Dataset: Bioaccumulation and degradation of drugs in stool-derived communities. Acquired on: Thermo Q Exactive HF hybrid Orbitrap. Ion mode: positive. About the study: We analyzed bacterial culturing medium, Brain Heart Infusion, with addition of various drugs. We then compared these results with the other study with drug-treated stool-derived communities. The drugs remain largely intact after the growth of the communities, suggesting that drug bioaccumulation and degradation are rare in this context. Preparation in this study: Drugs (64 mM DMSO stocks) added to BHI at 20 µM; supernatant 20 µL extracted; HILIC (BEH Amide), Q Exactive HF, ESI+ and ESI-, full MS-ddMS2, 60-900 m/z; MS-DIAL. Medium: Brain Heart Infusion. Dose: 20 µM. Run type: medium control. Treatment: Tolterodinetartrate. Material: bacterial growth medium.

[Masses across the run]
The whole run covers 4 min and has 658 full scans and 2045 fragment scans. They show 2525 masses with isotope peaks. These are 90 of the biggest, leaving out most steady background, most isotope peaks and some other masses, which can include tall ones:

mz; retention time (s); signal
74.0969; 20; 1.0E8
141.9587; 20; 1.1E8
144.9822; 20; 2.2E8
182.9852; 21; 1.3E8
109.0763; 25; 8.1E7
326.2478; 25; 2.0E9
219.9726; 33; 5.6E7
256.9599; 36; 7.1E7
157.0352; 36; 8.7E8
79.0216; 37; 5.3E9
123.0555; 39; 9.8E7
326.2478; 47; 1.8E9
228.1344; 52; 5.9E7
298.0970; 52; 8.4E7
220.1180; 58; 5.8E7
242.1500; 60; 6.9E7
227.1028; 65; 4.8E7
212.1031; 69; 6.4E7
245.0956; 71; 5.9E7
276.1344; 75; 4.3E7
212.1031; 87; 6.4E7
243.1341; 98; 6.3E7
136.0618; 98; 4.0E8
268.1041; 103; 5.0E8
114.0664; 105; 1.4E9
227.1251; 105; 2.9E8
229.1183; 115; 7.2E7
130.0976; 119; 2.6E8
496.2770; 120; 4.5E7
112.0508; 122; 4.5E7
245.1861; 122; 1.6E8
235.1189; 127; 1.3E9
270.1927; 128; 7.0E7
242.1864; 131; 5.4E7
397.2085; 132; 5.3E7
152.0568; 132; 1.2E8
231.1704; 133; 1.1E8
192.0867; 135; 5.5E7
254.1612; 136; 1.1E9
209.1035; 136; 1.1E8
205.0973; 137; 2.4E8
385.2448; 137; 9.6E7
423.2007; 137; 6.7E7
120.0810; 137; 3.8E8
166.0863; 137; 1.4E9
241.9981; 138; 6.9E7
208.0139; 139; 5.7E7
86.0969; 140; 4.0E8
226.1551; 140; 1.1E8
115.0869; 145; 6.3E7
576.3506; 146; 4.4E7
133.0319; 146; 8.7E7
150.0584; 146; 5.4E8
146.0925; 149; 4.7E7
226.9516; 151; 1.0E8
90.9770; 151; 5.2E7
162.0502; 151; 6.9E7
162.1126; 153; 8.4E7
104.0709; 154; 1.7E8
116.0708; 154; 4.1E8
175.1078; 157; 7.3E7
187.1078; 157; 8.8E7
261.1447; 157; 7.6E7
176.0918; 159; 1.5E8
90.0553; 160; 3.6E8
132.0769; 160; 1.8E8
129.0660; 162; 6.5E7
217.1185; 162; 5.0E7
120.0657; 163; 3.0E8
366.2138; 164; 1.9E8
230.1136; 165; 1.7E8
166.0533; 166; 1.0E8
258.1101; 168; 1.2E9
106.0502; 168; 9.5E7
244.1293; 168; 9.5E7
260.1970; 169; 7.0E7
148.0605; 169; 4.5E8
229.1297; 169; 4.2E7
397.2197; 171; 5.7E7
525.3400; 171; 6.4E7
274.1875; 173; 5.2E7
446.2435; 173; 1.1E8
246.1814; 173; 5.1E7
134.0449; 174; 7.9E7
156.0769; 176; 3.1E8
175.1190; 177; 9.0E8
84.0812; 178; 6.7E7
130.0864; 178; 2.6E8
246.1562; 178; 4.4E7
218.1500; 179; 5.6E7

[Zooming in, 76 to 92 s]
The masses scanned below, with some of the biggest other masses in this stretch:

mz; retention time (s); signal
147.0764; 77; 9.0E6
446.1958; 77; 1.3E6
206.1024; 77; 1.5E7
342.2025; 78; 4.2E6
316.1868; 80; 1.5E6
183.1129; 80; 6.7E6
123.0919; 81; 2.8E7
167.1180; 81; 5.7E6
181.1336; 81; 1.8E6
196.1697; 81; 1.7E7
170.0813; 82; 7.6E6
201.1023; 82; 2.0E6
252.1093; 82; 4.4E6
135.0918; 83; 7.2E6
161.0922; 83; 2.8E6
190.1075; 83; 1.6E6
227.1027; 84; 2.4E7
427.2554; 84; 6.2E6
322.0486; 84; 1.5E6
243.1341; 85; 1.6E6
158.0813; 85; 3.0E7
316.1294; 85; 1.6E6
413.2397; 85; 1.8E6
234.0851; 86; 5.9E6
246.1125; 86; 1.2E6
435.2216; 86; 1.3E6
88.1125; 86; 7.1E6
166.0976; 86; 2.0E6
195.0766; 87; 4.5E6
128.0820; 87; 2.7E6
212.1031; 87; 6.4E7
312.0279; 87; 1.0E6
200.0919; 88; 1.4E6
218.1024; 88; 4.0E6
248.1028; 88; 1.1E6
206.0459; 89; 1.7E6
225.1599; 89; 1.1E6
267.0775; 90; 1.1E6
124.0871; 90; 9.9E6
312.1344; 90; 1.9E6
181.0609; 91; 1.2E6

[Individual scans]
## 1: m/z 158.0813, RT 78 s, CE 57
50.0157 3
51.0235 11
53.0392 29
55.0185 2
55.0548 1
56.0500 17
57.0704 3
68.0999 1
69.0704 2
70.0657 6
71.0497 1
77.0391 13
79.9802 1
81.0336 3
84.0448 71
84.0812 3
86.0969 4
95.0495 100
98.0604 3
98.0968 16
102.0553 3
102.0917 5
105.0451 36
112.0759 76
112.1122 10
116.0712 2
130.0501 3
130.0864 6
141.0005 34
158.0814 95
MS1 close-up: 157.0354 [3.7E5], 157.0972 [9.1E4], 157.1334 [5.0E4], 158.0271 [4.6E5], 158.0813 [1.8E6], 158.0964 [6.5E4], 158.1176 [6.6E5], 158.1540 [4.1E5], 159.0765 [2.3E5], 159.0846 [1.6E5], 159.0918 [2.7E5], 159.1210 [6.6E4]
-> Ion formula C7H12NO3+; adduct and structure open.
Peak formulas, by exact mass: 51.0235 C4H3+ | 53.0392 C4H5+ | 56.0500 C3H6N+ | 70.0657 C4H8N+ loss of C3H4O3 | 77.0391 C6H5+ | 84.0448 C4H6NO+ loss of C3H6O2 | 86.0969 C5H12N+ loss of C2O3 | 95.0495 C6H7O+ loss of CH5NO2 | 102.0917 C5H12NO+ loss of C2O2 | 112.0759 C6H10NO+ loss of CH2O2 | 130.0864 C6H12NO2+ loss of CO | 158.0814 precursor

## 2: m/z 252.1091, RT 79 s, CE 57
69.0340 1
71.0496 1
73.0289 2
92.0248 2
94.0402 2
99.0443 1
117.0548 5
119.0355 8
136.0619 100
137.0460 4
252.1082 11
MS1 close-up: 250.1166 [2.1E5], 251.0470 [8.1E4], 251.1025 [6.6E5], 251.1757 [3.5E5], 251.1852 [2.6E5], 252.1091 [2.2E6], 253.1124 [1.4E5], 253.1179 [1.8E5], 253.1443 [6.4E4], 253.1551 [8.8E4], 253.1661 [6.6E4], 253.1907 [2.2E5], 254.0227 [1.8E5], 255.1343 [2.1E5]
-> Deoxyadenosine, C10H13N5O3, [M+H]+, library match (level 2). SMILES Nc1ncnc2c1ncn2C1CC(O)C(CO)O1 The isomer cordycepin (Nc1ncnc2c1ncn2C1OC(CO)CC1O) fits about as well.
Peak formulas, by exact mass: 73.0289 C3H5O2+ | 92.0248 C4H2N3+ | 94.0402 C4H4N3+ | 119.0355 C5H3N4+ | 136.0619 C5H6N5+ | 137.0460 C5H5N4O+ | 252.1082 precursor

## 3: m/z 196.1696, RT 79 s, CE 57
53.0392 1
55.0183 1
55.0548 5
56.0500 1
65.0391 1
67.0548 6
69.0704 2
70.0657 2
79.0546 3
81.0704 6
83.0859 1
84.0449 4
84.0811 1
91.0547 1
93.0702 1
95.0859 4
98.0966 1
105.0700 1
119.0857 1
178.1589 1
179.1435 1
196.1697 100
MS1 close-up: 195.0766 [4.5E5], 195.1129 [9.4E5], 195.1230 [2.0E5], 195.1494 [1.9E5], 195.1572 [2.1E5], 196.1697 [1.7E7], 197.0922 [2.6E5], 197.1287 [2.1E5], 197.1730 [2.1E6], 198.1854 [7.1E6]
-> C12H22NO+; most likely C12H21NO as [M+H]+. No structure assigned.
Structure candidates for C12H21NO [M+H]+, most likely first: 5-[(E)-oct-1-enyl]pyrrolidin-2-one, CCCCCCC=CC1CCC(=O)N1 16% | none of these 84%
Peak formulas, by exact mass: 53.0392 C4H5+ | 55.0183 C3H3O+ | 55.0548 C4H7+ | 56.0500 C3H6N+ | 65.0391 C5H5+ | 67.0548 C5H7+ | 69.0704 C5H9+ | 70.0657 C4H8N+ | 79.0546 C6H7+ | 81.0704 C6H9+ | 83.0859 C6H11+ | 84.0449 C4H6NO+ | 84.0811 C5H10N+ | 91.0547 C7H7+ | 93.0702 C7H9+ | 95.0859 C7H11+ | 98.0966 C6H12N+ loss of C6H10O | 105.0700 C8H9+ | 119.0857 C9H11+ | 178.1589 C12H20N+ loss of H2O | 179.1435 C12H19O+ loss of NH3 | 196.1697 precursor

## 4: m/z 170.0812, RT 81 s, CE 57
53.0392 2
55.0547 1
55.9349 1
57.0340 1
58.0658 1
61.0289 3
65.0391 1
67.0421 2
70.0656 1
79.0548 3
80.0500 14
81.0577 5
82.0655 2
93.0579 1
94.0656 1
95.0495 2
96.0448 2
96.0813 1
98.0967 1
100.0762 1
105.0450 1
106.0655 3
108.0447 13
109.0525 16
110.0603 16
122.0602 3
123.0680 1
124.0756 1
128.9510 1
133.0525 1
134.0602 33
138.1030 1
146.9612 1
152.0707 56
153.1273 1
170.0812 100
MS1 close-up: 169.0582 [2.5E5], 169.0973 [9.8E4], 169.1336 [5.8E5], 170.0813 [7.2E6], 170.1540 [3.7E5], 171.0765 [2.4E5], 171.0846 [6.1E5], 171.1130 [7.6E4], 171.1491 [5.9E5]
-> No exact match. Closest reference: Ginkgotoxin, COCc1c(CO)cnc(C)c1O ([M+H]+ 184.0968), shifted by -14.0157 (-CH2). Formula C8H11NO3, [M+H]+. Most simply one CH2 fewer (demethylated form or lower homolog), position undetermined. The formula is firmer than the structure.
Peak formulas, by exact mass: 53.0392 C4H5+ | 55.0547 C4H7+ | 65.0391 C5H5+ | 79.0548 C6H7+ loss of C2H5NO3 | 80.0500 C5H6N+ loss of C3H6O3 | 82.0655 C5H8N+ loss of C3H4O3 | 94.0656 C6H8N+ loss of C2H4O3 | 95.0495 C6H7O+ loss of C2H5NO2 | 96.0448 C5H6NO+ loss of C3H6O2 | 96.0813 C6H10N+ loss of C2H2O3 | 106.0655 C7H8N+ loss of CH2O2 + H2O | 109.0525 C6H7NO+• | 110.0603 C6H8NO+ loss of C2H4O2 | 124.0756 C7H10NO+ loss of CH2O2 | 134.0602 C8H8NO+ loss of 2 H2O | 152.0707 C8H10NO2+ loss of H2O | 170.0812 precursor

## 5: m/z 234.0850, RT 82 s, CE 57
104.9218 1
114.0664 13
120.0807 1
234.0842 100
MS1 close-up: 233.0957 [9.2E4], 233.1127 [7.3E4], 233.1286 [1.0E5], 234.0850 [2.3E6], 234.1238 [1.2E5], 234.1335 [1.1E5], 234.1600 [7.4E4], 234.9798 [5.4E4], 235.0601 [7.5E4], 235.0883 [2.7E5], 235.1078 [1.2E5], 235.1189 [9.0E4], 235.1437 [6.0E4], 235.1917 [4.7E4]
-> C9H13N3NaO3+; most likely C9H13N3O3 as [M+Na]+. No structure assigned. Another ion of the same compound would help confirm this.
Peak formulas, by exact mass: 114.0664 C4H8N3O+ | 120.0807 C8H10N+ | 234.0842 precursor

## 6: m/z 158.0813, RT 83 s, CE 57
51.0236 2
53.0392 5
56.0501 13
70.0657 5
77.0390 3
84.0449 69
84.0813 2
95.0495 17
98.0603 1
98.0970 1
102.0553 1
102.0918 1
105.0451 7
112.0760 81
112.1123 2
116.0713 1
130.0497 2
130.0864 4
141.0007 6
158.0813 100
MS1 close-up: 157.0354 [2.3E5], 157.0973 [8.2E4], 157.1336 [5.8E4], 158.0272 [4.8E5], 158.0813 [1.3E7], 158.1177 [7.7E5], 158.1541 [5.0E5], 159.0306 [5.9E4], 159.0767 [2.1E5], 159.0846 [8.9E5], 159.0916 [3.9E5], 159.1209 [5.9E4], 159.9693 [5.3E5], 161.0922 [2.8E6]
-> Ion formula C7H12NO3+; adduct and structure open.
Peak formulas, by exact mass: 53.0392 C4H5+ | 56.0501 C3H6N+ | 70.0657 C4H8N+ loss of C3H4O3 | 84.0449 C4H6NO+ loss of C3H6O2 | 95.0495 C6H7O+ loss of CH5NO2 | 112.0760 C6H10NO+ loss of CH2O2 | 130.0864 C6H12NO2+ loss of CO | 158.0813 precursor

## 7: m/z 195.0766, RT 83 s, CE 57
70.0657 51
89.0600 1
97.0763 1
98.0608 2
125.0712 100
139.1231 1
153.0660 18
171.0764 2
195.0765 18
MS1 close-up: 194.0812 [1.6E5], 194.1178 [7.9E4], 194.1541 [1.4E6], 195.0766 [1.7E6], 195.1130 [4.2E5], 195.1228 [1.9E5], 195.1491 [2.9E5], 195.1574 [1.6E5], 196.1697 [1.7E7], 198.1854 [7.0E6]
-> Ion formula C9H11N2O3+; adduct and structure open.
Peak formulas, by exact mass: 70.0657 C4H8N+ | 125.0712 C6H9N2O+ loss of C3H2O2 | 153.0660 C7H9N2O2+ loss of C2H2O | 195.0765 precursor

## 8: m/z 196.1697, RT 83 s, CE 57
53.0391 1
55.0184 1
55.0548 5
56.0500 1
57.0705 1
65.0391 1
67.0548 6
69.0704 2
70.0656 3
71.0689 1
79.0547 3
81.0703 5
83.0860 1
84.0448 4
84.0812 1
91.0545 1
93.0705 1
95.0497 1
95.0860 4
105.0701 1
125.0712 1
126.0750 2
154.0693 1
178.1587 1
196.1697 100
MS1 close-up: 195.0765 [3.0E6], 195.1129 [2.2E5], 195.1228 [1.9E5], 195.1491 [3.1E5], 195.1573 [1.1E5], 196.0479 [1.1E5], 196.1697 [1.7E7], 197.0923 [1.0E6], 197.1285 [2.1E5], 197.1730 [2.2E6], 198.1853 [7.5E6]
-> C12H22NO+; most likely C12H21NO as [M+H]+. No structure assigned.
Structure candidates for C12H21NO [M+H]+, most likely first: 5-[(E)-oct-1-enyl]pyrrolidin-2-one, CCCCCCC=CC1CCC(=O)N1 16% | none of these 84%
Peak formulas, by exact mass: 53.0391 C4H5+ | 55.0184 C3H3O+ | 55.0548 C4H7+ | 56.0500 C3H6N+ | 57.0705 C4H9+ | 65.0391 C5H5+ | 67.0548 C5H7+ | 69.0704 C5H9+ | 70.0656 C4H8N+ | 79.0547 C6H7+ | 81.0703 C6H9+ | 83.0860 C6H11+ | 84.0448 C4H6NO+ | 84.0812 C5H10N+ | 91.0545 C7H7+ | 93.0705 C7H9+ | 95.0497 C6H7O+ | 95.0860 C7H11+ | 105.0701 C8H9+ | 178.1587 C12H20N+ loss of H2O | 196.1697 precursor

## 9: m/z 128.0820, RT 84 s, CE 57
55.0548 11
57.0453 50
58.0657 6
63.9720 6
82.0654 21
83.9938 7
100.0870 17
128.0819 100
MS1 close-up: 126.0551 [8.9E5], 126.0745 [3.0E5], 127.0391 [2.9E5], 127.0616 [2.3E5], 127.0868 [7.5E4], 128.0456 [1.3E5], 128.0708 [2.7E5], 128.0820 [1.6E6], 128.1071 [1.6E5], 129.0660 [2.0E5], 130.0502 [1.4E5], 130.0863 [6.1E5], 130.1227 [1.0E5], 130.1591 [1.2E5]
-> Ion formula C5H10N3O+; adduct and structure open.
Structure candidates for C5H9N3O [M+H]+, most likely first: 2-imino-1,5-dimethylimidazolidin-4-one, CC1C(=O)NC(=N)N1C 8% | 2-imino-1,3-dimethylimidazolidin-4-one, CN1CC(=O)N(C)C1=N 6% | 5-methyl-2-methyliminoimidazolidin-4-one, CN=C1NC(=O)C(C)N1 5% | none of these 81%
Peak formulas, by exact mass: 55.0548 C4H7+ loss of CH3N3O | 57.0453 C2H5N2+ loss of C3H5NO | 58.0657 C3H8N+ loss of C2H2N2O | 100.0870 C4H10N3+ loss of CO | 128.0819 precursor

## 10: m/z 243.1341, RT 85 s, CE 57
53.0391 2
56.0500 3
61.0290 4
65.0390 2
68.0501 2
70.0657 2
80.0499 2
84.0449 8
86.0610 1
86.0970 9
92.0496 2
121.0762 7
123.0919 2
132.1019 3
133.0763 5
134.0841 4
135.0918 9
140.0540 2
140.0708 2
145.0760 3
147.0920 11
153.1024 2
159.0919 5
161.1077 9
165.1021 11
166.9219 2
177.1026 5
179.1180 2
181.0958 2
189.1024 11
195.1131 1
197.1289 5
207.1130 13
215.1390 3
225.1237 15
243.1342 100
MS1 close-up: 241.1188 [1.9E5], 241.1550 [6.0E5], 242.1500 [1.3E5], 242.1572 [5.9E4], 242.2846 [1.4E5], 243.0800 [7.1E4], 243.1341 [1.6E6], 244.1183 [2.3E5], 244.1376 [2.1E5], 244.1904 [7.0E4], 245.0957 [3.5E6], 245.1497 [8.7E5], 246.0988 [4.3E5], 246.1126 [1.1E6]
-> C11H19N2O4+; most likely C11H18N2O4 as [M+H]+. No structure assigned.
Structure candidates for C11H18N2O4 [M+H]+, most likely first: CC(O)Cc1cncc(CC(O)C(O)CO)n1 (in silico) 6% | CC(O)Cc1cnc(CC(O)C(O)CO)cn1 (in silico) 3% | Cc1nc(CC(O)CO)cnc1CC(O)CO (in silico) 3% | none of these 88%
Peak formulas, by exact mass: 53.0391 C4H5+ | 56.0500 C3H6N+ | 61.0290 C2H5O2+ | 65.0390 C5H5+ | 68.0501 C4H6N+ | 70.0657 C4H8N+ | 80.0499 C5H6N+ | 84.0449 C4H6NO+ | 86.0610 C4H8NO+ | 86.0970 C5H12N+ | 92.0496 C6H6N+ | 121.0762 C7H9N2+ | 123.0919 C7H11N2+ | 132.1019 C6H14NO2+ | 133.0763 C8H9N2+ | 134.0841 C8H10N2+• | 135.0918 C8H11N2+ | 140.0708 C7H10NO2+ | 145.0760 C9H9N2+ | 147.0920 C9H11N2+ | 153.1024 C8H13N2O+ loss of C3H6O3 | 159.0919 C10H11N2+ | 161.1077 C10H13N2+ | 165.1021 C9H13N2O+ loss of C2H6O3 | 177.1026 C10H13N2O+ | 179.1180 C10H15N2O+ loss of CH2O2 + H2O | 189.1024 C11H13N2O+ loss of 3 H2O | 195.1131 C10H15N2O2+ loss of CH4O2 | 197.1289 C10H17N2O2+ loss of CH2O2 | 207.1130 C11H15N2O2+ loss of 2 H2O | 215.1390 C10H19N2O3+ loss of CO | 225.1237 C11H17N2O3+ loss of H2O | 243.1342 precursor

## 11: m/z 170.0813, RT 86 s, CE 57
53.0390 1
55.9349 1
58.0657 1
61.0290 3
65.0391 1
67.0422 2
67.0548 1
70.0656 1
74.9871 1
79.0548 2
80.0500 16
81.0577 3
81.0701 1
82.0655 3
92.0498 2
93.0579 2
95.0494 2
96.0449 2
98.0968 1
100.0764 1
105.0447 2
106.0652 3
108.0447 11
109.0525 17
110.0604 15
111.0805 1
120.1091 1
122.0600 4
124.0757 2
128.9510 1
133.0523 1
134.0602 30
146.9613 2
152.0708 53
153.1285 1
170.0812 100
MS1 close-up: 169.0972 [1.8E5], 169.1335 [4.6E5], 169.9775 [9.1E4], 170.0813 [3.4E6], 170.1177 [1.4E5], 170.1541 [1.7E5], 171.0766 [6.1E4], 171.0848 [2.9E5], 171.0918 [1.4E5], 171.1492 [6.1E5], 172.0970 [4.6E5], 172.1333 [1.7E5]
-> Level 3: related to the [M+H]+ ion of Ginkgotoxin, COCc1c(CO)cnc(C)c1O, with -CH2 (-14.0157 Da). So [M+H]+ of C8H11NO3. The scaffold is a hypothesis.
Peak formulas, by exact mass: 53.0390 C4H5+ | 65.0391 C5H5+ | 79.0548 C6H7+ loss of C2H5NO3 | 80.0500 C5H6N+ loss of C3H6O3 | 82.0655 C5H8N+ loss of C3H4O3 | 92.0498 C6H6N+ loss of C2H6O3 | 95.0494 C6H7O+ loss of C2H5NO2 | 96.0449 C5H6NO+ loss of C3H6O2 | 106.0652 C7H8N+ loss of CH2O2 + H2O | 109.0525 C6H7NO+• | 110.0604 C6H8NO+ loss of C2H4O2 | 124.0757 C7H10NO+ loss of CH2O2 | 134.0602 C8H8NO+ loss of 2 H2O | 152.0708 C8H10NO2+ loss of H2O | 170.0812 precursor

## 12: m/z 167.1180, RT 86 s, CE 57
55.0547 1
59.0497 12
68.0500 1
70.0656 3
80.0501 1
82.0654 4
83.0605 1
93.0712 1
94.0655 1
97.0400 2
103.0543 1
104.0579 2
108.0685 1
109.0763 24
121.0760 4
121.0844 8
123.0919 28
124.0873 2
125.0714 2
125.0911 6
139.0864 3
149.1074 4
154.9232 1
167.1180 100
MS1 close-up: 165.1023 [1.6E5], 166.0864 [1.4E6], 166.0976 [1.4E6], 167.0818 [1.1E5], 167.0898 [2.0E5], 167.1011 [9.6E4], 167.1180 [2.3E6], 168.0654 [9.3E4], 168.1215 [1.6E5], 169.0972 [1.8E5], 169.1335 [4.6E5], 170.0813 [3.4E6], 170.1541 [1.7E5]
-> Ion formula C9H15N2O+; adduct and structure open.
Peak formulas, by exact mass: 59.0497 C3H7O+ | 68.0500 C4H6N+ loss of C5H9NO | 70.0656 C4H8N+ loss of C5H7NO | 82.0654 C5H8N+ loss of C4H7NO | 97.0400 C4H5N2O+ loss of C5H10 | 109.0763 C6H9N2+ loss of C3H6O | 121.0760 C7H9N2+ loss of C2H6O | 123.0919 C7H11N2+ loss of C2H4O | 125.0714 C6H9N2O+ loss of C3H6 | 139.0864 C7H11N2O+ loss of C2H4 | 149.1074 C9H13N2+ loss of H2O | 167.1180 precursor

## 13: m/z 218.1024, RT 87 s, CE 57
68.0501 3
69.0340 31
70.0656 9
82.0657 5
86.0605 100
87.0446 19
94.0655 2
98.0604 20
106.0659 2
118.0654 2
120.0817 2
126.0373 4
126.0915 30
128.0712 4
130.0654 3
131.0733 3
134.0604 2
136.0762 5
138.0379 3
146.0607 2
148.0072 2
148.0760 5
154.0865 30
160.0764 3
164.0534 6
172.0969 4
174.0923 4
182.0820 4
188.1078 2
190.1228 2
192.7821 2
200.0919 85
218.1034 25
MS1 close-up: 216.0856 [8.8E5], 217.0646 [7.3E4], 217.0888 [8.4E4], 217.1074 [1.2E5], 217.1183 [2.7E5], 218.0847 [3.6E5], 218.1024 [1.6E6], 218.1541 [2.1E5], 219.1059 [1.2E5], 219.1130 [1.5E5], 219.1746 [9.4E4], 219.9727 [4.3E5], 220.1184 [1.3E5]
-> C9H16NO5+; most likely C9H15NO5 as [M+H]+. No structure assigned.
Peak formulas, by exact mass: 69.0340 C4H5O+ | 70.0656 C4H8N+ | 82.0657 C5H8N+ | 86.0605 C4H8NO+ | 87.0446 C4H7O2+ | 98.0604 C5H8NO+ | 126.0915 C7H12NO+ loss of C2H4O4 | 136.0762 C8H10NO+ | 154.0865 C8H12NO2+ loss of CH2O2 + H2O | 172.0969 C8H14NO3+ loss of CH2O2 | 200.0919 C9H14NO4+ loss of H2O | 218.1034 precursor

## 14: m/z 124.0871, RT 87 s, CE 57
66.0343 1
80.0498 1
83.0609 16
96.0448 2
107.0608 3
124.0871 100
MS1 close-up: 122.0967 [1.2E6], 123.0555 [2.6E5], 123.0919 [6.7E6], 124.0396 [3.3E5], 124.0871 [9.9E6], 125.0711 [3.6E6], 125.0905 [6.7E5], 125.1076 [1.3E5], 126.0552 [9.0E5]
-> Ion formula C6H10N3+; adduct and structure open.
Peak formulas, by exact mass: 66.0343 C4H4N+ loss of C2H6N2 | 80.0498 C5H6N+ loss of CH4N2 | 83.0609 C4H7N2+ loss of C2H3N | 107.0608 C6H7N2+ loss of NH3 | 124.0871 precursor

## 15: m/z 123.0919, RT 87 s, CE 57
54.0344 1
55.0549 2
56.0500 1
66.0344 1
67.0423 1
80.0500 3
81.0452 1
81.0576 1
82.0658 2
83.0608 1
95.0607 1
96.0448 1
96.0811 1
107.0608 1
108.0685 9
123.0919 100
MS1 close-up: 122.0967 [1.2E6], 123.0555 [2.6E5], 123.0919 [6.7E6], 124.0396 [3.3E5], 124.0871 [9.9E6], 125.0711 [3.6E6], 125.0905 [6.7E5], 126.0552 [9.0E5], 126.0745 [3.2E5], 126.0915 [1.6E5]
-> Ion formula C7H11N2+; adduct and structure open. Likely class: Diazines.
Peak formulas, by exact mass: 54.0344 C3H4N+ loss of C4H7N | 55.0549 C4H7+ loss of C3H4N2 | 56.0500 C3H6N+ loss of C4H5N | 66.0344 C4H4N+ loss of C3H7N | 80.0500 C5H6N+ loss of C2H5N | 81.0452 C4H5N2+ loss of C3H6 | 82.0658 C5H8N+ loss of C2H3N | 83.0608 C4H7N2+ loss of C3H4 | 95.0607 C5H7N2+ loss of C2H4 | 96.0811 C6H10N+ loss of HCN | 107.0608 C6H7N2+ loss of CH4 | 108.0685 C6H8N2+• | 123.0919 precursor

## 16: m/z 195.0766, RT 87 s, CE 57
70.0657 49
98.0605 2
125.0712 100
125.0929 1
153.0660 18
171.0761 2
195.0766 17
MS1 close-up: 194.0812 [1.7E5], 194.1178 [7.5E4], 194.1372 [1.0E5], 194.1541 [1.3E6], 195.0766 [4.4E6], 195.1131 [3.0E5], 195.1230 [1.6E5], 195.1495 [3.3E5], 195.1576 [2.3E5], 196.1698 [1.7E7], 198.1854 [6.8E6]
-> Ion formula C9H11N2O3+; adduct and structure open.
Peak formulas, by exact mass: 70.0657 C4H8N+ | 125.0712 C6H9N2O+ loss of C3H2O2 | 153.0660 C7H9N2O2+ loss of C2H2O | 195.0766 precursor

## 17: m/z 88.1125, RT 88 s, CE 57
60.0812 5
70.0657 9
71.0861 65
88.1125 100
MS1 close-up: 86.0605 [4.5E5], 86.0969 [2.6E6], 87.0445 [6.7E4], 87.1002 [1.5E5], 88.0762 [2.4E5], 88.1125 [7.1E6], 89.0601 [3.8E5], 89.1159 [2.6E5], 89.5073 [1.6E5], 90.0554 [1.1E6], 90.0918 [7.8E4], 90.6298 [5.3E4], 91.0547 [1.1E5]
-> Ion formula C5H14N+; adduct and structure open.
Peak formulas, by exact mass: 60.0812 C3H10N+ loss of C2H4 | 71.0861 C5H11+ loss of NH3 | 88.1125 precursor

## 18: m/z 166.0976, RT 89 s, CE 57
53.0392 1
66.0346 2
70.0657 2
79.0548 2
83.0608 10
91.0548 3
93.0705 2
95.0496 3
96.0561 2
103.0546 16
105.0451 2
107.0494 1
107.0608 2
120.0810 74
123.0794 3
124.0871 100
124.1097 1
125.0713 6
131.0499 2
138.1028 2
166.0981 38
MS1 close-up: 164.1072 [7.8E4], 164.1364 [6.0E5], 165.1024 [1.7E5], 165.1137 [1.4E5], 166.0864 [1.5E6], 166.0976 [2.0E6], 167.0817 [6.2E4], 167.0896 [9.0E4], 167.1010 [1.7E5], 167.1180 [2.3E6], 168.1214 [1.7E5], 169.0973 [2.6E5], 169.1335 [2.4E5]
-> C8H12N3O+; most likely C8H11N3O as [M+H]+. No structure assigned.
Peak formulas, by exact mass: 83.0608 C4H7N2+ loss of C4H5NO | 124.0871 C6H10N3+ loss of C2H2O | 125.0713 C6H9N2O+ loss of C2H3N | 166.0981 precursor

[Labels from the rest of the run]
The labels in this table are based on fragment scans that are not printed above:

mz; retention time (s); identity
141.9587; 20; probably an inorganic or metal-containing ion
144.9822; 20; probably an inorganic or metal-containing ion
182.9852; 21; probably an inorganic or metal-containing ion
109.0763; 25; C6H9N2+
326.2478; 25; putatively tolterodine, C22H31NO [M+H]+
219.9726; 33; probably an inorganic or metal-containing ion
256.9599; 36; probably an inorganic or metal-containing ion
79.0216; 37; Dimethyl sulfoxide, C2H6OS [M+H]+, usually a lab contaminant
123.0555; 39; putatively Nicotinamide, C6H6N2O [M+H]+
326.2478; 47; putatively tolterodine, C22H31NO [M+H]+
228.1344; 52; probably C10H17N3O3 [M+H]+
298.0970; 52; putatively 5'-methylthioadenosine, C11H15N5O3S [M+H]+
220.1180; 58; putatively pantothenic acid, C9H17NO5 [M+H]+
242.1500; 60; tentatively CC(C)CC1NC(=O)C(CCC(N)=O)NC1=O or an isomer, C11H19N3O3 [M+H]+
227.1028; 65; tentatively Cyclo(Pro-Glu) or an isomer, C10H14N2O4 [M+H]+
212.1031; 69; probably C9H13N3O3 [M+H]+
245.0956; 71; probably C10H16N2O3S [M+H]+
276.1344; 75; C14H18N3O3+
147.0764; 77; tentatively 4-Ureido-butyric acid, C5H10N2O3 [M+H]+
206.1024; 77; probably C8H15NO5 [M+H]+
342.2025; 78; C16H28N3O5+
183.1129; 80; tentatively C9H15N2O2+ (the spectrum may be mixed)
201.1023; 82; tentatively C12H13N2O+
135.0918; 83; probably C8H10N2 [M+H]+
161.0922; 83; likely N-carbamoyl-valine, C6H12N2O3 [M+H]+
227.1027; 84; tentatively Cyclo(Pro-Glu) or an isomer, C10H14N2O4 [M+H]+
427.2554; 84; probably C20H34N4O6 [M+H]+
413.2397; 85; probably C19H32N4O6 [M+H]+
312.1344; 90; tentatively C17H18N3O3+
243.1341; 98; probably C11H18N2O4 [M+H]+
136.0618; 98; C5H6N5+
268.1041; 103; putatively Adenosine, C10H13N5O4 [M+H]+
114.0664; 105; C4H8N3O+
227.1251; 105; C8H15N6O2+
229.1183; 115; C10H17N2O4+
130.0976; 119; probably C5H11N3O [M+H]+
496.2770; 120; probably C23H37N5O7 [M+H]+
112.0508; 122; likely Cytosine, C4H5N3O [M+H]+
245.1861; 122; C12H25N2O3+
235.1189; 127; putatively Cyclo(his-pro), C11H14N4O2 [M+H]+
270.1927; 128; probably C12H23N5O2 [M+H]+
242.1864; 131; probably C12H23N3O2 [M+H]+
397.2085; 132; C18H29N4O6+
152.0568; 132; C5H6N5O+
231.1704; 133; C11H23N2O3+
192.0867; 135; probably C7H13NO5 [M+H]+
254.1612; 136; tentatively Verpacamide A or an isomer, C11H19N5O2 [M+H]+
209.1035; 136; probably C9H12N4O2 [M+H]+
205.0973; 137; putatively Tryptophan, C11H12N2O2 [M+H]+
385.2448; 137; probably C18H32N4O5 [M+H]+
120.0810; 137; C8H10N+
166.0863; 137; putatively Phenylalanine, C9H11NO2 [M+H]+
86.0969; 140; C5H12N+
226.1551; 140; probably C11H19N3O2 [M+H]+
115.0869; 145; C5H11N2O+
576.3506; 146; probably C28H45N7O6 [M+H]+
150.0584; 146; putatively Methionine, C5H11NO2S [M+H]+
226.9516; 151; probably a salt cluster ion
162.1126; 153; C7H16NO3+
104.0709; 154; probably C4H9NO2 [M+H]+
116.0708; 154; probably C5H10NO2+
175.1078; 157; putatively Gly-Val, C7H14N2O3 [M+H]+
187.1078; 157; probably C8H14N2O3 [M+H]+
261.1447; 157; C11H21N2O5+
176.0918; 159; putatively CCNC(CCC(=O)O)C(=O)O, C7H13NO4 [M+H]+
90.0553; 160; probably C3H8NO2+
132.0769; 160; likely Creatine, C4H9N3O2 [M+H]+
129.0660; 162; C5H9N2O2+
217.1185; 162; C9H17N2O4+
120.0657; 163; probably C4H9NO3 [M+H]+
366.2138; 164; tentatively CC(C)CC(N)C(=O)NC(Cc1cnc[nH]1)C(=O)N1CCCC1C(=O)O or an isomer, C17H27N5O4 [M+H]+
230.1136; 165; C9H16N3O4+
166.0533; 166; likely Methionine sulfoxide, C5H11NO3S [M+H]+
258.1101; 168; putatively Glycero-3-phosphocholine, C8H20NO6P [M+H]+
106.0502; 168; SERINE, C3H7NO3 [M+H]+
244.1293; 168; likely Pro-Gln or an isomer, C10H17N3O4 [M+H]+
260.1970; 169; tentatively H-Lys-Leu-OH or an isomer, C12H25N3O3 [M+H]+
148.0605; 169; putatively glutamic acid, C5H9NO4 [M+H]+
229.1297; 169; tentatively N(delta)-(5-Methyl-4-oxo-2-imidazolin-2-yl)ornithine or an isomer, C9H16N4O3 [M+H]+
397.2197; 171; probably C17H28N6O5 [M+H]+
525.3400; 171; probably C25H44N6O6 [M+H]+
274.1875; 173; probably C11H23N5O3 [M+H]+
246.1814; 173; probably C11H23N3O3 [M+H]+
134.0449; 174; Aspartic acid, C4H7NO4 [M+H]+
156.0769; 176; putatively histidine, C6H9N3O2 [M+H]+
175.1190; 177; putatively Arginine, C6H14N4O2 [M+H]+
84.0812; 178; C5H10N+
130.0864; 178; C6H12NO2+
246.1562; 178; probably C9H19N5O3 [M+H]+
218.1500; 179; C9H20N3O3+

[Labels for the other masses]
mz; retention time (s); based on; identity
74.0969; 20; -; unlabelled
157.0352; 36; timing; probably [2M+H]+ of the molecule that gives 79.0216 (Dimethyl sulfoxide), usually a lab contaminant
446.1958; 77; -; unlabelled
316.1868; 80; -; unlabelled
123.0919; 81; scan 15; C7H11N2+
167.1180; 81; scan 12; C9H15N2O+
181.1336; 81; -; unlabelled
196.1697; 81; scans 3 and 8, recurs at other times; probably C12H21NO [M+H]+ (perhaps background, or a peak's tail)
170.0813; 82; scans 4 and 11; probably C8H11NO3 [M+H]+
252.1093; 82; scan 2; putatively Deoxyadenosine or an isomer, C10H13N5O3 [M+H]+
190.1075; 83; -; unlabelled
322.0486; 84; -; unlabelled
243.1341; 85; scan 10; probably C11H18N2O4 [M+H]+
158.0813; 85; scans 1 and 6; C7H12NO3+
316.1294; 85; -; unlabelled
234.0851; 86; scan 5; probably C9H13N3O3 [M+Na]+
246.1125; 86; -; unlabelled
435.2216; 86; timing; probably [M+Na]+ of the molecule that gives 413.2397 (C19H32N4O6)
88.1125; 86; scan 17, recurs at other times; C5H14N+ (perhaps background, or a peak's tail)
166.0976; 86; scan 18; probably C8H11N3O [M+H]+
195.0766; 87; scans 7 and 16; C9H11N2O3+
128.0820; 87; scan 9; C5H10N3O+
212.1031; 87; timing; probably [M+H]+ of the molecule that gives 234.0851 (C9H13N3O3)
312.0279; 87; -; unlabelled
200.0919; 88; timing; probably [M+H-H2O]+ of the molecule that gives 218.1024 (C9H15NO5)
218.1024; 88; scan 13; probably C9H15NO5 [M+H]+
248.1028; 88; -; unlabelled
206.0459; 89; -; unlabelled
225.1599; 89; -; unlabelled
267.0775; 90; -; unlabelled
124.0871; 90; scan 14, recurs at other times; C6H10N3+ (perhaps background, or a peak's tail)
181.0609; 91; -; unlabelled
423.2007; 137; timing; probably [M+K]+ of the molecule that gives 385.2448 (C18H32N4O5)
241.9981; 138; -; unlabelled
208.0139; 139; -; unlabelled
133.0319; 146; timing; probably [M+H-NH3]+ of the molecule that gives 150.0584 (putatively Methionine)
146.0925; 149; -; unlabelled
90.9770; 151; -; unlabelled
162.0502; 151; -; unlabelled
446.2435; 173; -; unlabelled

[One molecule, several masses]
- At 37 s, 2 masses probably come from one molecule, Dimethyl sulfoxide (C2H6OS), usually a lab contaminant: 79.0216 [M+H]+ and 157.0352 [2M+H]+.
- At 85 s, 2 masses probably come from one molecule, C19H32N4O6: 413.2397 [M+H]+ and 435.2216 [M+Na]+.
- At 86 s, 2 masses probably come from one molecule, C9H13N3O3: 234.0851 [M+Na]+ and 212.1031 [M+H]+.
- At 88 s, 2 masses probably come from one molecule, C9H15NO5: 218.1024 [M+H]+ and 200.0919 [M+H-H2O]+.
- At 137 s, 2 masses probably come from one molecule, C18H32N4O5: 385.2448 [M+H]+ and 423.2007 [M+K]+.
- At 146 s, 2 masses probably come from one molecule, putatively Methionine (C5H11NO2S): 150.0584 [M+H]+ and 133.0319 [M+H-NH3]+.